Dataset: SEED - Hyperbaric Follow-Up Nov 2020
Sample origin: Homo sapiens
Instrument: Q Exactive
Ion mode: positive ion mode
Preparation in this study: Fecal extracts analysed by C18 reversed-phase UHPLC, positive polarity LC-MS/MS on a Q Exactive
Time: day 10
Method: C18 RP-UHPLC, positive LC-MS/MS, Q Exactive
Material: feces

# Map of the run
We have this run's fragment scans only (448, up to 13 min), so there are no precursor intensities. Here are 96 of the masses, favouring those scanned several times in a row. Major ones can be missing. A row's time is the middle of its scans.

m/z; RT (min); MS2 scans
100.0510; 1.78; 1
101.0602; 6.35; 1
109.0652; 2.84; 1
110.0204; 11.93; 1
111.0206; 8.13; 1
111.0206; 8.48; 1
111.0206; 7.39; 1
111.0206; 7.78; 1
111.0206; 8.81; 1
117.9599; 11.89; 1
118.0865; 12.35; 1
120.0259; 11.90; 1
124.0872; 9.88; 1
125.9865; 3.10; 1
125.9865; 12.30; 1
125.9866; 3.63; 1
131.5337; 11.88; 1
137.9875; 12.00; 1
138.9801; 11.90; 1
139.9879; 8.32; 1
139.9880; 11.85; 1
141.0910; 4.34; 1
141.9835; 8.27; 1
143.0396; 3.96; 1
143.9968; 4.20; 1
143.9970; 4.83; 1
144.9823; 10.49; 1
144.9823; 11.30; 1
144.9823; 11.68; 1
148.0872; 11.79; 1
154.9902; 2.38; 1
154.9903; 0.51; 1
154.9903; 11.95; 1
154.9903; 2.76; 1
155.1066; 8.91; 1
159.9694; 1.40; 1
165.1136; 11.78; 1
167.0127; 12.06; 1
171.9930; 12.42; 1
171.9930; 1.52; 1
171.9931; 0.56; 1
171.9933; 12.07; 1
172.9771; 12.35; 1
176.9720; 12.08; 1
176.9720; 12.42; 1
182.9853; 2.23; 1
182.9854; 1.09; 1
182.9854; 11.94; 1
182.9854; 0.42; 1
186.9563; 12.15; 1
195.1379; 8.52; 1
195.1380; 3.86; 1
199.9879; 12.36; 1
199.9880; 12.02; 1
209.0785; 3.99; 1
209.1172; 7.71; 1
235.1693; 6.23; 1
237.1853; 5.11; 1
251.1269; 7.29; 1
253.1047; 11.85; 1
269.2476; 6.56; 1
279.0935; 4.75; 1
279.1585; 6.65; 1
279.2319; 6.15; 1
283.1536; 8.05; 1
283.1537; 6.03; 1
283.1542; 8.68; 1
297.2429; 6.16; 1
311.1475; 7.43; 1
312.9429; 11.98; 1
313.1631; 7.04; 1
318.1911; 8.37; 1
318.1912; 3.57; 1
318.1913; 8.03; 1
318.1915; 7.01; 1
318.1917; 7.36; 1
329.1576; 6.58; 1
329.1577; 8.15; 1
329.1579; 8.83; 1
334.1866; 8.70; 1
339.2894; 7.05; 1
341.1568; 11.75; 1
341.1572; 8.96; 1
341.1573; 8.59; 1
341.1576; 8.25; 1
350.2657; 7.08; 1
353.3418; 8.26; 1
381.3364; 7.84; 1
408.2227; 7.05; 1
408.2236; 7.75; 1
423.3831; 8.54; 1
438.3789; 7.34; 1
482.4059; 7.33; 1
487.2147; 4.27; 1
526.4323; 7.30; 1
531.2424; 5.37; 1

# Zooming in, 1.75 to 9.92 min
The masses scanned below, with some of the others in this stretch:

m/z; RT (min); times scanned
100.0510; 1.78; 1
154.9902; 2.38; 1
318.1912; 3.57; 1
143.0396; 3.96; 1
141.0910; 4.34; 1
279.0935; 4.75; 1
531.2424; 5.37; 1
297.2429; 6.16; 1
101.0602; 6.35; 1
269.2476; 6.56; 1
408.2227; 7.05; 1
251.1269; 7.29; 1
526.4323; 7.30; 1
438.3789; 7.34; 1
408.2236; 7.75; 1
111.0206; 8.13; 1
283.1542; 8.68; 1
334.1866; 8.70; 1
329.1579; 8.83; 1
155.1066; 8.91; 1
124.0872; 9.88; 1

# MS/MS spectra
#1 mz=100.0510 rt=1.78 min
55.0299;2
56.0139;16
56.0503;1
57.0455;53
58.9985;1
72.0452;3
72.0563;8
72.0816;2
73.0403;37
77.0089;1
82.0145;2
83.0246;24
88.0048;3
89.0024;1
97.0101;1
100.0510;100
Ion C3H6N3O+, likely [M+H]+ of C3H5N3O; structure open. Confidence 0.92.
Assigned peaks:
  55.0299 C2H3N2+ loss of CH3NO
  56.0139 C2H2NO+ loss of CH4N2
  57.0455 C2H5N2+ loss of HNCO
  73.0403 C2H5N2O+ loss of HCN
  83.0246 C3H3N2O+ loss of NH3
  100.0510 precursor

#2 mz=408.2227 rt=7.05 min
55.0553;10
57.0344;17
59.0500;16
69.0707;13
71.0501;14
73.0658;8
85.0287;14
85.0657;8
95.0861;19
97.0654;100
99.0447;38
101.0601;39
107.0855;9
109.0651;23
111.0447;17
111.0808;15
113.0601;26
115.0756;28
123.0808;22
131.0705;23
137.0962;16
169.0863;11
Ion C18H34NO9+, likely [M+NH4]+ of C18H30O9; structure open. Confidence 0.97.
Assigned peaks:
  55.0553 C4H7+
  57.0344 C3H5O+
  59.0500 C3H7O+
  69.0707 C5H9+
  71.0501 C4H7O+
  73.0658 C4H9O+
  85.0287 C4H5O2+
  85.0657 C5H9O+
  95.0861 C7H11+
  97.0654 C6H9O+
  99.0447 C5H7O2+
  101.0601 C5H9O2+
  107.0855 C8H11+
  109.0651 C7H9O+
  111.0447 C6H7O2+
  111.0808 C7H11O+
  113.0601 C6H9O2+
  115.0756 C6H11O2+
  131.0705 C6H11O3+
  137.0962 C9H13O+
  169.0863 C9H13O3+

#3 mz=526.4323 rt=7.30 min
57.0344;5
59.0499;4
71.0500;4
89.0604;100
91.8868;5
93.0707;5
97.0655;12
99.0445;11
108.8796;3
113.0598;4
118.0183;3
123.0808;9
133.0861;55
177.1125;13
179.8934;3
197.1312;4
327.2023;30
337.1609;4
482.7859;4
Ion C27H60NO8+, likely [M+NH4]+ of C27H56O8; structure open. Confidence 0.94. Likely class: Organooxygen compounds.
Assigned peaks:
  57.0344 C3H5O+
  59.0499 C3H7O+
  93.0707 C7H9+
  97.0655 C6H9O+
  99.0445 C5H7O2+
  113.0598 C6H9O2+
  327.2023 C14H31O8+
Ranked candidates for C27H56O8 [M+NH4]+:
  CCCCCCCCCCCCCOCCOCCOCCOCCOCCOCCOCCO (0.19)
  CCCCCCCCCCCC(C)OCCOCCOCCOCCOCCOCCOCCO (in silico) (0.10)
  other (0.71)

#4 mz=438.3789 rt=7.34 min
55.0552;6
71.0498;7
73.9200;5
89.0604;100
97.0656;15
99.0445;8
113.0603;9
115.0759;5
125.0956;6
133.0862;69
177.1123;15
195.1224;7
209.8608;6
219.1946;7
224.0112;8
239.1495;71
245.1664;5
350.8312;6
Ion C23H52NO6+, likely [M+NH4]+ of C23H48O6; structure open. Confidence 0.93. Likely class: Organooxygen compounds.
Assigned peaks:
  55.0552 C4H7+
  71.0498 C4H7O+
  97.0656 C6H9O+
  99.0445 C5H7O2+
  113.0603 C6H9O2+
  115.0759 C6H11O2+
  125.0956 C8H13O+
  195.1224 C8H19O5+
  239.1495 C10H23O6+
Ranked candidates for C23H48O6 [M+NH4]+:
  2-[2-[2-[2-(2-tridecoxyethoxy)ethoxy]ethoxy]ethoxy]ethanol, CCCCCCCCCCCCCOCCOCCOCCOCCOCCO (0.22)
  CCCCCCCCCCCC(C)OCCOCCOCCOCCOCCO (in silico) (0.05)
  other (0.73)

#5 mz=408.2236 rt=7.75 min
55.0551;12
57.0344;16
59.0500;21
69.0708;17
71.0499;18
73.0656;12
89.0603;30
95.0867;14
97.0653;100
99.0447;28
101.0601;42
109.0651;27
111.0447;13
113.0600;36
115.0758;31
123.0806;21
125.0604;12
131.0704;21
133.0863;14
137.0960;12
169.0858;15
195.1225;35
Ion C18H34NO9+, likely [M+NH4]+ of C18H30O9; structure open. Confidence 0.95.
Assigned peaks:
  55.0551 C4H7+
  57.0344 C3H5O+
  59.0500 C3H7O+
  69.0708 C5H9+
  71.0499 C4H7O+
  73.0656 C4H9O+
  89.0603 C4H9O2+
  95.0867 C7H11+
  97.0653 C6H9O+
  99.0447 C5H7O2+
  101.0601 C5H9O2+
  109.0651 C7H9O+
  111.0447 C6H7O2+
  113.0600 C6H9O2+
  115.0758 C6H11O2+
  125.0604 C7H9O2+
  131.0704 C6H11O3+
  133.0863 C6H13O3+
  137.0960 C9H13O+
  169.0858 C9H13O3+
  195.1225 C8H19O5+

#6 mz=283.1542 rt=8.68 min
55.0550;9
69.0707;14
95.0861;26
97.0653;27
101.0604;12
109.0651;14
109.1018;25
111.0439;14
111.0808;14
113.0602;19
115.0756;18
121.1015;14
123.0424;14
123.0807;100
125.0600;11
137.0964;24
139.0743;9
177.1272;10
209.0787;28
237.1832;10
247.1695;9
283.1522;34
Ion C15H23O5+, likely [M+H]+ of C15H22O5; structure open. Confidence 0.74.
Assigned peaks:
  55.0550 C4H7+
  69.0707 C5H9+
  95.0861 C7H11+
  97.0653 C6H9O+
  101.0604 C5H9O2+
  109.0651 C7H9O+
  109.1018 C8H13+
  111.0439 C6H7O2+
  111.0808 C7H11O+
  113.0602 C6H9O2+
  115.0756 C6H11O2+
  121.1015 C9H13+
  125.0600 C7H9O2+
  137.0964 C9H13O+
  177.1272 C12H17O+
  283.1522 precursor
Ranked candidates for C15H22O5 [M+H]+:
  artemisinin, CC1CCC2C(C)C(=O)OC3OC4(C)CCC1C32OO4 (0.34)
  CC(C=CC1(O)C2(C)COC1(C)CC(O)C2)=CC(=O)O (0.09)
  CC1CCC23OOC(C)(O2)C2OC3(C1)C(C)C(=O)C2C (0.05)
  other (0.52)

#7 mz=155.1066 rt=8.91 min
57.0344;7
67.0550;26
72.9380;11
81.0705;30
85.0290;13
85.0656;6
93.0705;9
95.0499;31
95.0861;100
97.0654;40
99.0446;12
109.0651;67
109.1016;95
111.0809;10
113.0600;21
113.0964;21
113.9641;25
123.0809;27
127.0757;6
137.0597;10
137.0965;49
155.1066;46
Ion C9H15O2+, likely [M+H]+ of C9H14O2; structure open. Confidence 0.87.
Assigned peaks:
  57.0344 C3H5O+ loss of C6H10O
  67.0550 C5H7+ loss of C4H8O2
  81.0705 C6H9+ loss of C3H6O2
  85.0290 C4H5O2+ loss of C5H10
  85.0656 C5H9O+ loss of C4H6O
  93.0705 C7H9+ loss of C2H6O2
  95.0499 C6H7O+ loss of C3H8O
  95.0861 C7H11+ loss of C2H4O2
  97.0654 C6H9O+ loss of C3H6O
  99.0446 C5H7O2+ loss of C4H8
  109.0651 C7H9O+ loss of C2H6O
  109.1016 C8H13+ loss of CH2O2
  111.0809 C7H11O+ loss of C2H4O
  113.0600 C6H9O2+ loss of C3H6
  113.0964 C7H13O+ loss of C2H2O
  127.0757 C7H11O2+ loss of C2H4
  137.0965 C9H13O+ loss of H2O
  155.1066 precursor

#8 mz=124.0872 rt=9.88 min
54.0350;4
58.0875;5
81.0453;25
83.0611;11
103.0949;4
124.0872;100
The ion is C6H10N3+. Confidence 1.00.
Assigned peaks:
  54.0350 C3H4N+ loss of C3H6N2
  81.0453 C4H5N2+ loss of C2H5N
  83.0611 C4H7N2+ loss of C2H3N
  124.0872 precursor

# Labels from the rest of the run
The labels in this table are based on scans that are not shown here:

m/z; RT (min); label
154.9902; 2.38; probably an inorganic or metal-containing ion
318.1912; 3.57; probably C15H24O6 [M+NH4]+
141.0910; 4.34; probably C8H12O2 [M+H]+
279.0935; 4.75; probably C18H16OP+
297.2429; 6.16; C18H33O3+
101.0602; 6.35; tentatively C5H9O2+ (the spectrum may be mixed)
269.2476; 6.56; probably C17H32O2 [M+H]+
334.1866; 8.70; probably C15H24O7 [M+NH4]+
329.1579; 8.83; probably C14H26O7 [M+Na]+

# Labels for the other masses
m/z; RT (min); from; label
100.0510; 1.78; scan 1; probably C3H5N3O [M+H]+
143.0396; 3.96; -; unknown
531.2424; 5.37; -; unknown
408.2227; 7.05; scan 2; probably C18H30O9 [M+NH4]+
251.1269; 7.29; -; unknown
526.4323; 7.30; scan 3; probably C27H56O8 [M+NH4]+
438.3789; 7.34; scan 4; probably C23H48O6 [M+NH4]+
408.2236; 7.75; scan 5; probably C18H30O9 [M+NH4]+
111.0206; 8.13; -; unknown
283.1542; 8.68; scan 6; probably C15H22O5 [M+H]+
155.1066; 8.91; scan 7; probably C9H14O2 [M+H]+
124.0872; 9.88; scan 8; C6H10N3+